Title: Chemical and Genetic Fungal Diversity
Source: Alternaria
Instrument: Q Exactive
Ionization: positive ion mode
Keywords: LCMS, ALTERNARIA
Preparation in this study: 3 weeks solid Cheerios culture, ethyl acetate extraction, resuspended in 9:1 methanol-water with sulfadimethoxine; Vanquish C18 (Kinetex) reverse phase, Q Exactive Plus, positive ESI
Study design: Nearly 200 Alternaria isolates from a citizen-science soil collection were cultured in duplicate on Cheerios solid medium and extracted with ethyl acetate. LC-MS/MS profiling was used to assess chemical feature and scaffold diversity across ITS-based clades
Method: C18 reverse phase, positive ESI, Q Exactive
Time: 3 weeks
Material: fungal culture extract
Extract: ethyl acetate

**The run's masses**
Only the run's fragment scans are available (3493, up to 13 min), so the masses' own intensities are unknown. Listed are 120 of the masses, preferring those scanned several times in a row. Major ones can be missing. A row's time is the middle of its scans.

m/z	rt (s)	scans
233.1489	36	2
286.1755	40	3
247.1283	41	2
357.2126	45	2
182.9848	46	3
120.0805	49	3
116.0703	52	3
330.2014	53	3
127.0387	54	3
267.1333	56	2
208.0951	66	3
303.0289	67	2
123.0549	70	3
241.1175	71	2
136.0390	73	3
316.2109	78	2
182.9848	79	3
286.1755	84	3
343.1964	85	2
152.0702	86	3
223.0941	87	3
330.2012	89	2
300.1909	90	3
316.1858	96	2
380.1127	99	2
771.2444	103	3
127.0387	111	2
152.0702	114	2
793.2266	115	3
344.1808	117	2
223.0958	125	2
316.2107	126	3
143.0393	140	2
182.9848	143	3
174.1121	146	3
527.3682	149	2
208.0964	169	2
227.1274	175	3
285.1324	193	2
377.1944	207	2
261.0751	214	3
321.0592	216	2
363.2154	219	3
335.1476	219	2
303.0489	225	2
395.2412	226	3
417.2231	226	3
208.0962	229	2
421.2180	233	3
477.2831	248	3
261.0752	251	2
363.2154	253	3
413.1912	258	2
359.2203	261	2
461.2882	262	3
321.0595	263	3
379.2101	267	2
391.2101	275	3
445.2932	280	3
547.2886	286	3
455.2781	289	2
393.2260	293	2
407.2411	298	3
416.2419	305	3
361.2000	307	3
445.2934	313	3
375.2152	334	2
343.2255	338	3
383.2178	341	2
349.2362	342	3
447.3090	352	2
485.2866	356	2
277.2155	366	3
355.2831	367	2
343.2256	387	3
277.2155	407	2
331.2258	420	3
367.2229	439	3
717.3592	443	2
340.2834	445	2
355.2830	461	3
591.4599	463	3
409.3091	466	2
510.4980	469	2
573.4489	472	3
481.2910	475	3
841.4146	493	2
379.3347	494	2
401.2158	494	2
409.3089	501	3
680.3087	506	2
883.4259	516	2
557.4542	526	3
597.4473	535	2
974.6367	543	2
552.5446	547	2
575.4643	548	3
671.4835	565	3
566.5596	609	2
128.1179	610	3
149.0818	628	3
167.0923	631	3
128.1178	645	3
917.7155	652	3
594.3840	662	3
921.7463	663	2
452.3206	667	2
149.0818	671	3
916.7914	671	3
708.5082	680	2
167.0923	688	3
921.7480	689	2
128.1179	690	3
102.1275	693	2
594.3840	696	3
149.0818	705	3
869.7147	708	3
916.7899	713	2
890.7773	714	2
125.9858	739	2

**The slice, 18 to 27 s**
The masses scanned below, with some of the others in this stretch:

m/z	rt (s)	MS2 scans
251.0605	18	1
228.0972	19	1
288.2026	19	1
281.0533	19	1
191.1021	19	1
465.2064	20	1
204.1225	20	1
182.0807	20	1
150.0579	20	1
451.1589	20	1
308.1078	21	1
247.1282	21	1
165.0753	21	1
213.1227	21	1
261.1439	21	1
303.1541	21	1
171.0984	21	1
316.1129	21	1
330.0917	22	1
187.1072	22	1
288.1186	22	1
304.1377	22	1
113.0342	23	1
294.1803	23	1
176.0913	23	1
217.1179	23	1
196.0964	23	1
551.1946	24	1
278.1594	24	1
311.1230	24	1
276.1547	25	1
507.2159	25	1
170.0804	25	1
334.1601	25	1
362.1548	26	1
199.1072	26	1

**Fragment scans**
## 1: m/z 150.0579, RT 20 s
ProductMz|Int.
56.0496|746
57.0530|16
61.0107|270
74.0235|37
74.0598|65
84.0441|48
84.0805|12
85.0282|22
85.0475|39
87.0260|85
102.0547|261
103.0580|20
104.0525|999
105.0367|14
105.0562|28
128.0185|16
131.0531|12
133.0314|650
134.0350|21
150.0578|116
C5H11NO2S, seen as [M+H]+. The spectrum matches Methionine, CSCCC(N)C(=O)O (MSI level 2). Stereochemistry is not determined. (Carboxylic acids and derivatives).
Annotated peaks:
  56.0496 = C3H6N+ (loss of C2H6O2S)
  61.0107 = C2H5S+ (loss of C3H7NO2)
  74.0235 = C2H4NO2+ (loss of C3H8S)
  74.0598 = C3H8NO+ (loss of C2H4OS)
  84.0441 = C4H6NO+
  85.0282 = C4H5O2+
  87.0260 = C4H7S+ (loss of CH5NO2)
  102.0547 = C4H8NO2+ (loss of CH4S)
  104.0525 = C4H10NS+ (loss of CH2O2)
  105.0367 = C4H9OS+ (loss of CH3NO)
  133.0314 = C5H9O2S+ (loss of NH3)
  150.0578 = C5H12NO2S+ precursor

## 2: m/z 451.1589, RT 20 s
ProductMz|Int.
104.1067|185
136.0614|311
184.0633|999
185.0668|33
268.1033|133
Low-mass fragments fit 136.0614 C5H6N5+, 104.1067 C5H14NO+.

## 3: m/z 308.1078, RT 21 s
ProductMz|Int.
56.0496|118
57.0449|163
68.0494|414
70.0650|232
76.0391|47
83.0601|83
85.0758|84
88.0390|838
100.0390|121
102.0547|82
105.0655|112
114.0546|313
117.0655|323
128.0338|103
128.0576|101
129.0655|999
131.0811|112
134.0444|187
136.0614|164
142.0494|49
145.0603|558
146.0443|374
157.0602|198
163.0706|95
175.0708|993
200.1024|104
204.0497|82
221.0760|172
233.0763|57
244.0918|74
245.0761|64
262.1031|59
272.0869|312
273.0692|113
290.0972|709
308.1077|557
Tentatively Aspergillomarasmine A, NC(CNC(CNC(CC(=O)O)C(=O)O)C(=O)O)C(=O)O (C10H17N3O8, [M+H]+). Likely class: Carboxylic acids and derivatives.
Annotated peaks:
  56.0496 = C3H6N+
  57.0449 = C2H5N2+
  68.0494 = C4H6N+
  70.0650 = C4H8N+
  76.0391 = C2H6NO2+
  83.0601 = C4H7N2+
  85.0758 = C4H9N2+
  88.0390 = C3H6NO2+
  100.0390 = C4H6NO2+
  102.0547 = C4H8NO2+
  105.0655 = C3H9N2O2+
  114.0546 = C5H8NO2+
  117.0655 = C4H9N2O2+
  128.0338 = C5H6NO3+
  129.0655 = C5H9N2O2+
  131.0811 = C5H11N2O2+
  134.0444 = C4H8NO4+
  142.0494 = C6H8NO3+
  145.0603 = C5H9N2O3+
  146.0443 = C5H8NO4+
  157.0602 = C6H9N2O3+
  163.0706 = C5H11N2O4+
  175.0708 = C6H11N2O4+
  200.1024 = C8H14N3O3+
  204.0497 = C7H10NO6+
  221.0760 = C7H13N2O6+ (loss of C3H5NO2)
  233.0763 = C8H13N2O6+ (loss of C2H5NO2)
  244.0918 = C9H14N3O5+ (loss of CH2O2 + H2O)
  245.0761 = C9H13N2O6+ (loss of CH5NO2)
  262.1031 = C9H16N3O6+ (loss of CH2O2)
  272.0869 = C10H14N3O6+ (loss of 2 H2O)
  290.0972 = C10H16N3O7+ (loss of H2O)
  308.1077 = C10H18N3O8+ precursor
Chance of each structure for C10H17N3O8 [M+H]+:
  Aspergillomarasmine A, NC(CNC(CNC(CC(=O)O)C(=O)O)C(=O)O)C(=O)O: 0.60
  not listed: 0.40

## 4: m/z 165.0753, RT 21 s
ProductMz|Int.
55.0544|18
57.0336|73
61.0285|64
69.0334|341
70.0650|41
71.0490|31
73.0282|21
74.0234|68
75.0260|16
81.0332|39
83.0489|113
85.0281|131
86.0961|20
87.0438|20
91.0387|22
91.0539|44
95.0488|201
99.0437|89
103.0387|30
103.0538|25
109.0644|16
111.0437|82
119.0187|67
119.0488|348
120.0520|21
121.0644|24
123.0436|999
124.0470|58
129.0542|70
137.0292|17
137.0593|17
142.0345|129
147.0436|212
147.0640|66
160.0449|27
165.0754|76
Ion C6H13O5+, likely [M+H]+ of C6H12O5; structure open. Much of the strong signal is not assigned to this ion.

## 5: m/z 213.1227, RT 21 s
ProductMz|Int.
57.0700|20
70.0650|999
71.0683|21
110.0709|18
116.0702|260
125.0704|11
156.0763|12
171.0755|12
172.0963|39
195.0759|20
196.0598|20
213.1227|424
Ion formula C10H17N2O3+; adduct and structure open. Likely class: Carboxylic acids and derivatives.
Annotated peaks:
  70.0650 = C4H8N+
  116.0702 = C5H10NO2+ (loss of C5H7NO)
  213.1227 = C10H17N2O3+ precursor

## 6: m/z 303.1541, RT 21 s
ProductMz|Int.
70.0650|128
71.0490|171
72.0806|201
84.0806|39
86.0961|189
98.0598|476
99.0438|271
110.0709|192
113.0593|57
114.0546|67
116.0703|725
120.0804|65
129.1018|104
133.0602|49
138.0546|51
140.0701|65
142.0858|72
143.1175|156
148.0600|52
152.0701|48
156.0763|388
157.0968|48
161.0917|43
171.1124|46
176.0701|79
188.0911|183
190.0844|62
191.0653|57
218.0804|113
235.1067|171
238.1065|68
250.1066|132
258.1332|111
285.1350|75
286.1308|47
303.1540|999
Ion formula C13H23N2O6+; adduct and structure open.
Annotated peaks:
  70.0650 = C4H8N+
  71.0490 = C4H7O+
  72.0806 = C4H10N+
  84.0806 = C5H10N+
  86.0961 = C5H12N+
  98.0598 = C5H8NO+
  99.0438 = C5H7O2+
  113.0593 = C6H9O2+
  114.0546 = C5H8NO2+
  116.0703 = C5H10NO2+
  120.0804 = C8H10N+
  129.1018 = C6H13N2O+
  133.0602 = C4H9N2O3+
  138.0546 = C7H8NO2+
  140.0701 = C7H10NO2+
  142.0858 = C7H12NO2+
  143.1175 = C7H15N2O+
  148.0600 = C5H10NO4+
  152.0701 = C8H10NO2+
  157.0968 = C7H13N2O2+
  161.0917 = C6H13N2O3+
  171.1124 = C8H15N2O2+
  176.0701 = C10H10NO2+
  188.0911 = C8H14NO4+
  191.0653 = C6H11N2O5+
  218.0804 = C12H12NO3+
  235.1067 = C12H15N2O3+
  238.1065 = C12H16NO4+
  250.1066 = C13H16NO4+ (loss of 2 H2O + NH3)
  258.1332 = C12H20NO5+ (loss of CH3NO)
  303.1540 = C13H23N2O6+ precursor

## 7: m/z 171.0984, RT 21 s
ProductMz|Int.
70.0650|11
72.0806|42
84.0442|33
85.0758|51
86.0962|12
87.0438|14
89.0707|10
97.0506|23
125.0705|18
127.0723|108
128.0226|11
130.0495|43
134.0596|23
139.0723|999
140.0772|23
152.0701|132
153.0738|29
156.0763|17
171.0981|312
[M+H]+ of C5H10N6O, probably 2-N-(methoxymethyl)-1,3,5-triazine-2,4,6-triamine, COCNc1nc(N)nc(N)n1. Likely class: Triazines.
Chance of each structure for C5H10N6O [M+H]+:
  2-N-(methoxymethyl)-1,3,5-triazine-2,4,6-triamine, COCNc1nc(N)nc(N)n1: 0.73
  not listed: 0.27

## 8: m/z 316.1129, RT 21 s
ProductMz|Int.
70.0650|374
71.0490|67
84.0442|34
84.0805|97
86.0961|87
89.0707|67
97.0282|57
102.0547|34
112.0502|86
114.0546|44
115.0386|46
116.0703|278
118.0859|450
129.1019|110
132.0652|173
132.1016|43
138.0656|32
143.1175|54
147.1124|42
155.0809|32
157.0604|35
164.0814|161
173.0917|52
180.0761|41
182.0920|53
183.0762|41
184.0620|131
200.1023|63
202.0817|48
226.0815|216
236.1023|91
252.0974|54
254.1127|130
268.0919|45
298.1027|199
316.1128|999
Tentative composition C12H18N3O7+.
Annotated peaks:
  70.0650 = C4H8N+
  71.0490 = C4H7O+
  84.0442 = C4H6NO+
  84.0805 = C5H10N+
  86.0961 = C5H12N+
  89.0707 = C3H9N2O+
  97.0282 = C5H5O2+
  102.0547 = C4H8NO2+
  112.0502 = C4H6N3O+
  114.0546 = C5H8NO2+
  115.0386 = C5H7O3+
  116.0703 = C5H10NO2+
  118.0859 = C5H12NO2+
  129.1019 = C6H13N2O+
  132.0652 = C5H10NO3+
  132.1016 = C6H14NO2+
  138.0656 = C6H8N3O+
  143.1175 = C7H15N2O+
  147.1124 = C6H15N2O2+
  155.0809 = C7H11N2O2+
  157.0604 = C6H9N2O3+
  164.0814 = C8H10N3O+
  173.0917 = C7H13N2O3+
  180.0761 = C8H10N3O2+
  182.0920 = C8H12N3O2+
  183.0762 = C8H11N2O3+
  184.0620 = C11H8N2O+•
  200.1023 = C8H14N3O3+
  202.0817 = C7H12N3O4+
  226.0815 = C9H12N3O4+ (loss of C3H6O3)
  236.1023 = C11H14N3O3+ (loss of CH4O4)
  252.0974 = C11H14N3O4+ (loss of CH2O2 + H2O)
  254.1127 = C11H16N3O4+ (loss of CH2O3)
  268.0919 = C11H14N3O5+ (loss of CH4O2)
  298.1027 = C12H16N3O6+ (loss of H2O)
  316.1128 = C12H18N3O7+ precursor

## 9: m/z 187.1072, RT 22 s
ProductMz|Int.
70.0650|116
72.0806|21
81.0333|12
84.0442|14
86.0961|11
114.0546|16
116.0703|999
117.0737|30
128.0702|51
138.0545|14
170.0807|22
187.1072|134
Ion formula C8H15N2O3+; adduct and structure open. Likely class: Carboxylic acids and derivatives.
Annotated peaks:
  70.0650 = C4H8N+
  116.0703 = C5H10NO2+ (loss of C3H5NO)
  128.0702 = C6H10NO2+ (loss of C2H5NO)
  187.1072 = C8H15N2O3+ precursor

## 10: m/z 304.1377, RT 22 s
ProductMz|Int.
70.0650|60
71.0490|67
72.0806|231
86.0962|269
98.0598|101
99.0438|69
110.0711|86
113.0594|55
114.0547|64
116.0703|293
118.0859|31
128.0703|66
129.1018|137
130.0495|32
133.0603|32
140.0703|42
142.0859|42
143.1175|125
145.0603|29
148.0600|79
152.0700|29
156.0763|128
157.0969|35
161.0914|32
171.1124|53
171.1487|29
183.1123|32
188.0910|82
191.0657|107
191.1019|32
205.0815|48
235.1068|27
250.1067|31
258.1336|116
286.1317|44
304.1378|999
Tentative composition C13H22NO7+.
Annotated peaks:
  70.0650 = C4H8N+
  71.0490 = C4H7O+
  72.0806 = C4H10N+
  86.0962 = C5H12N+
  98.0598 = C5H8NO+
  99.0438 = C5H7O2+
  113.0594 = C6H9O2+
  114.0547 = C5H8NO2+
  116.0703 = C5H10NO2+
  118.0859 = C5H12NO2+
  128.0703 = C6H10NO2+
  130.0495 = C5H8NO3+
  140.0703 = C7H10NO2+
  142.0859 = C7H12NO2+
  148.0600 = C5H10NO4+
  152.0700 = C8H10NO2+
  188.0910 = C8H14NO4+
  250.1067 = C13H16NO4+ (loss of 3 H2O)
  258.1336 = C12H20NO5+ (loss of CH2O2)
  304.1378 = C13H22NO7+ precursor

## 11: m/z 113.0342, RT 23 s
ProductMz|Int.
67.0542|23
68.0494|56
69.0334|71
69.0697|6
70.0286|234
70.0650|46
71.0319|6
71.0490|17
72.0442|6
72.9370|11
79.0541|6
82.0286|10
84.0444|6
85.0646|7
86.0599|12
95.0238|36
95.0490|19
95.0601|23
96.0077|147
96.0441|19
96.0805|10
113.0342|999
Ion C4H5N2O2+, likely [M+H]+ of C4H4N2O2; structure open. A better scan would help confirm this.
Annotated peaks:
  70.0286 = C3H4NO+ (loss of HNCO)
  95.0238 = C4H3N2O+ (loss of H2O)
  96.0077 = C4H2NO2+ (loss of NH3)
  113.0342 = C4H5N2O2+ precursor
Chance of each structure for C4H4N2O2 [M+H]+:
  Uracil, O=c1cc[nH]c(=O)[nH]1: 0.24
  4-iminooxazin-3-one, N=c1cco[nH]c1=O: 0.05
  not listed: 0.71

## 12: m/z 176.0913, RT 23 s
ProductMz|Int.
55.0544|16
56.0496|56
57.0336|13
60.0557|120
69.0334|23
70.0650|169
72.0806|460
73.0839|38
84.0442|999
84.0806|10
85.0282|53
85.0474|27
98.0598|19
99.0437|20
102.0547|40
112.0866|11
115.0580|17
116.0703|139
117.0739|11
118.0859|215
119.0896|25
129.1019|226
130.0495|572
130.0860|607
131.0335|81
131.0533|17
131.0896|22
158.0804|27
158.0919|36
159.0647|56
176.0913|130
Ion C7H14NO4+, likely [M+H]+ of C7H13NO4; structure open. Likely class: Carboxylic acids and derivatives.
Annotated peaks:
  56.0496 = C3H6N+
  70.0650 = C4H8N+
  72.0806 = C4H10N+
  84.0442 = C4H6NO+ (loss of C3H8O3)
  85.0282 = C4H5O2+ (loss of C3H9NO2)
  102.0547 = C4H8NO2+ (loss of C3H6O2)
  116.0703 = C5H10NO2+ (loss of C2H4O2)
  118.0859 = C5H12NO2+ (loss of C2H2O2)
  130.0495 = C5H8NO3+ (loss of C2H6O)
  130.0860 = C6H12NO2+ (loss of CH2O2)
  131.0335 = C5H7O4+ (loss of C2H7N)
  159.0647 = C7H11O4+ (loss of NH3)
  176.0913 = C7H14NO4+ precursor
Chance of each structure for C7H13NO4 [M+H]+:
  Poly(gamma-ethyl L-glutamate), CCOC(=O)CCC(N)C(=O)O: 0.12
  not listed: 0.88

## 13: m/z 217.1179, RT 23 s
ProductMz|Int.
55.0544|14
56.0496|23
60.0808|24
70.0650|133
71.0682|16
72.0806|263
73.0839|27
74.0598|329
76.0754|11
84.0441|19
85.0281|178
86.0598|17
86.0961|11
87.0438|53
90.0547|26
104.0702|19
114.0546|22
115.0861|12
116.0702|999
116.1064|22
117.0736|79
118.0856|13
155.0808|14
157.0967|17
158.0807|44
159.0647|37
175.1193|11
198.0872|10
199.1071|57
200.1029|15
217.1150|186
Level 3: C9H16N2O4 | [M+H]+ | H-thr-pro-oh or isomer | CC(O)C(N)C(=O)N1CCCC1C(=O)O. Class: Organic acids and derivatives / Carboxylic acids and derivatives.
Annotated peaks:
  56.0496 = C3H6N+
  70.0650 = C4H8N+
  72.0806 = C4H10N+
  74.0598 = C3H8NO+
  84.0441 = C4H6NO+
  86.0961 = C5H12N+
  90.0547 = C3H8NO2+
  114.0546 = C5H8NO2+
  115.0861 = C5H11N2O+
  116.0702 = C5H10NO2+
  155.0808 = C7H11N2O2+ (loss of C2H6O2)
  157.0967 = C7H13N2O2+ (loss of C2H4O2)
  158.0807 = C7H12NO3+ (loss of C2H5NO)
  199.1071 = C9H15N2O3+ (loss of H2O)

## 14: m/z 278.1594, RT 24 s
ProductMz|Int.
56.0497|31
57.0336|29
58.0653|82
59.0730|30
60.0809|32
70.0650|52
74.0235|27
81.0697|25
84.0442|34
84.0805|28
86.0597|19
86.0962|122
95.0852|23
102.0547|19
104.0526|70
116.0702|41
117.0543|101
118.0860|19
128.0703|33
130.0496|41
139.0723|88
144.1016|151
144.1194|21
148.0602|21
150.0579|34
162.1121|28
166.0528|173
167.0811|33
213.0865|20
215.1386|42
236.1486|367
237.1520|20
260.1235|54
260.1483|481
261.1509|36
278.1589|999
Tentative composition C12H24NO6+.
Annotated peaks:
  56.0497 = C3H6N+
  57.0336 = C3H5O+
  58.0653 = C3H8N+
  60.0809 = C3H10N+
  70.0650 = C4H8N+
  74.0235 = C2H4NO2+
  81.0697 = C6H9+
  84.0442 = C4H6NO+
  84.0805 = C5H10N+
  86.0962 = C5H12N+
  95.0852 = C7H11+
  116.0702 = C5H10NO2+
  117.0543 = C5H9O3+
  128.0703 = C6H10NO2+
  130.0496 = C5H8NO3+
  144.1016 = C7H14NO2+
  148.0602 = C5H10NO4+
  162.1121 = C7H16NO3+
  236.1486 = C10H22NO5+ (loss of C2H2O)
  260.1483 = C12H22NO5+ (loss of H2O)
  278.1589 = C12H24NO6+ precursor

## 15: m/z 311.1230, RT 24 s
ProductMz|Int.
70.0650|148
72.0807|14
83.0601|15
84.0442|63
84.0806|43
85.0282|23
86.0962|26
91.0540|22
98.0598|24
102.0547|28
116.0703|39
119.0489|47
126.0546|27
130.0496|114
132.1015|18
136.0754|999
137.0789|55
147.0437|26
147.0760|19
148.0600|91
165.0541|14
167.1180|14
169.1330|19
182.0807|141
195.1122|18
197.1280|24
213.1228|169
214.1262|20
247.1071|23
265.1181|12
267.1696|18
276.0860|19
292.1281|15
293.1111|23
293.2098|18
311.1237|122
Ion C14H19N2O6+, likely [M+H]+ of C14H18N2O6; structure open. Likely class: Carboxylic acids and derivatives.
Annotated peaks:
  70.0650 = C4H8N+
  84.0442 = C4H6NO+
  84.0806 = C5H10N+
  119.0489 = C8H7O+
  130.0496 = C5H8NO3+
  136.0754 = C8H10NO+
  148.0600 = C5H10NO4+
  182.0807 = C9H12NO3+
  213.1228 = C10H17N2O3+ (loss of C4H2O3)
  311.1237 = C14H19N2O6+ precursor
Chance of each structure for C14H18N2O6 [M+H]+:
  tyrosylglutamic acid, NC(Cc1ccc(O)cc1)C(=O)NC(CCC(=O)O)C(=O)O: 0.49
  not listed: 0.51

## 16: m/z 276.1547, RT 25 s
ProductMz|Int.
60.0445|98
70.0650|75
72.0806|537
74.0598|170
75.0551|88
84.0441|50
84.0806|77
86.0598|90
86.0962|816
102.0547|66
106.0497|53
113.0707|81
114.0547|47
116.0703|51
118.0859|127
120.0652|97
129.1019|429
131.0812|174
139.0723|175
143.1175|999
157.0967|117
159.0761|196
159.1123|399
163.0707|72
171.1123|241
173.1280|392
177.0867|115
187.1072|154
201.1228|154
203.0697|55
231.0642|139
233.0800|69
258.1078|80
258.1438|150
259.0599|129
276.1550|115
Ion C11H22N3O5+, likely [M+H]+ of C11H21N3O5; structure open.
Annotated peaks:
  60.0445 = C2H6NO+
  70.0650 = C4H8N+
  72.0806 = C4H10N+
  74.0598 = C3H8NO+
  75.0551 = C2H7N2O+
  84.0441 = C4H6NO+
  84.0806 = C5H10N+
  86.0598 = C4H8NO+
  86.0962 = C5H12N+
  102.0547 = C4H8NO2+
  106.0497 = C3H8NO3+
  113.0707 = C5H9N2O+
  114.0547 = C5H8NO2+
  116.0703 = C5H10NO2+
  118.0859 = C5H12NO2+
  120.0652 = C4H10NO3+
  129.1019 = C6H13N2O+
  131.0812 = C5H11N2O2+
  143.1175 = C7H15N2O+
  157.0967 = C7H13N2O2+
  159.0761 = C6H11N2O3+
  159.1123 = C7H15N2O2+
  163.0707 = C5H11N2O4+
  171.1123 = C8H15N2O2+
  173.1280 = C8H17N2O2+
  177.0867 = C6H13N2O4+ (loss of C5H9NO)
  187.1072 = C8H15N2O3+ (loss of C3H7NO2)
  201.1228 = C9H17N2O3+ (loss of C2H5NO2)
  258.1438 = C11H20N3O4+ (loss of H2O)
  276.1550 = C11H22N3O5+ precursor

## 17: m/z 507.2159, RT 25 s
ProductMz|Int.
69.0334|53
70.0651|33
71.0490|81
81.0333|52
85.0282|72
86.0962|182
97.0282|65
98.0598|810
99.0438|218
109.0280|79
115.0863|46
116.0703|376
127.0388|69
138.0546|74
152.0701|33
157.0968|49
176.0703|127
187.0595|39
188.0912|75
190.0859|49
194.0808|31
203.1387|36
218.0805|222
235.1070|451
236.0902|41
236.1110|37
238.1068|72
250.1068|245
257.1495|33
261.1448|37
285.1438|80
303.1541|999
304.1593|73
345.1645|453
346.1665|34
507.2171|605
Ion C21H35N2O12+, likely [M+H]+ of C21H34N2O12; structure open.
Annotated peaks:
  69.0334 = C4H5O+
  71.0490 = C4H7O+
  81.0333 = C5H5O+
  85.0282 = C4H5O2+
  86.0962 = C5H12N+
  97.0282 = C5H5O2+
  98.0598 = C5H8NO+
  99.0438 = C5H7O2+
  109.0280 = C6H5O2+
  115.0863 = C5H11N2O+
  116.0703 = C5H10NO2+
  127.0388 = C6H7O3+
  138.0546 = C7H8NO2+
  157.0968 = C7H13N2O2+
  176.0703 = C10H10NO2+
  188.0912 = C8H14NO4+
  190.0859 = C11H12NO2+
  218.0805 = C12H12NO3+
  235.1070 = C12H15N2O3+
  236.0902 = C12H14NO4+
  238.1068 = C12H16NO4+
  250.1068 = C13H16NO4+
  285.1438 = C13H21N2O5+
  303.1541 = C13H23N2O6+
  345.1645 = C15H25N2O7+
  507.2171 = C21H35N2O12+ precursor
Chance of each structure for C21H34N2O12 [M+H]+:
  COC1=C(NC(CCC(N)=O)COC2OC(COC(C)=O)C(O)C(O)C2O)CC(O)(CO)CC1=O (in silico): 0.13
  not listed: 0.87

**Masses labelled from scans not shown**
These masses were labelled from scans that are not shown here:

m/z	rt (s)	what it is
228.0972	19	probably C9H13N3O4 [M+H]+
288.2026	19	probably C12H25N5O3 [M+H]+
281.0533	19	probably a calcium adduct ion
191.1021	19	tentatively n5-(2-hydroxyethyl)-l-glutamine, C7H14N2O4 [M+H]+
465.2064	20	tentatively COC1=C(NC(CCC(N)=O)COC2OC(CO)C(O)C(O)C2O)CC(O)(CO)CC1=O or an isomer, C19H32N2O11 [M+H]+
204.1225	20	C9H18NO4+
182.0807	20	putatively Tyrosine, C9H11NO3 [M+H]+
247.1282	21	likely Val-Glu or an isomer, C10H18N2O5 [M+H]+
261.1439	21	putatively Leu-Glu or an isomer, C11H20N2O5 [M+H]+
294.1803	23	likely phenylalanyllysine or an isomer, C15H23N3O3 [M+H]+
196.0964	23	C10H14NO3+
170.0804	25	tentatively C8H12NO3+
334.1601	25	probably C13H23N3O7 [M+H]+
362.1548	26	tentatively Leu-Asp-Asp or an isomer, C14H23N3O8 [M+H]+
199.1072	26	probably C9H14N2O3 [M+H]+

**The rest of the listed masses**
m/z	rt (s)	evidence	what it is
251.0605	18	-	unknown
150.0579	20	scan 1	putatively Methionine, C5H11NO2S [M+H]+
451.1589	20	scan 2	unknown
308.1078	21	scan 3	tentatively Aspergillomarasmine A, C10H17N3O8 [M+H]+
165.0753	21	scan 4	probably C6H12O5 [M+H]+ (the spectrum may be mixed)
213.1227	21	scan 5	C10H17N2O3+
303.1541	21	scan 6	C13H23N2O6+
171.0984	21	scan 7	likely 2-N-(methoxymethyl)-1,3,5-triazine-2,4,6-triamine, C5H10N6O [M+H]+
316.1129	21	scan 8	tentatively C12H18N3O7+
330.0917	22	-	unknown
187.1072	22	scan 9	C8H15N2O3+
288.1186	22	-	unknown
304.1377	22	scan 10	tentatively C13H22NO7+
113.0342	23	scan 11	probably C4H4N2O2 [M+H]+
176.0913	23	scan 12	probably C7H13NO4 [M+H]+
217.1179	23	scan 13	tentatively H-thr-pro-oh or an isomer, C9H16N2O4 [M+H]+
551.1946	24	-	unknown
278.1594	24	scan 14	tentatively C12H24NO6+
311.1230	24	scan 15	probably C14H18N2O6 [M+H]+
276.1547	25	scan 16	probably C11H21N3O5 [M+H]+
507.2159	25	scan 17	probably C21H34N2O12 [M+H]+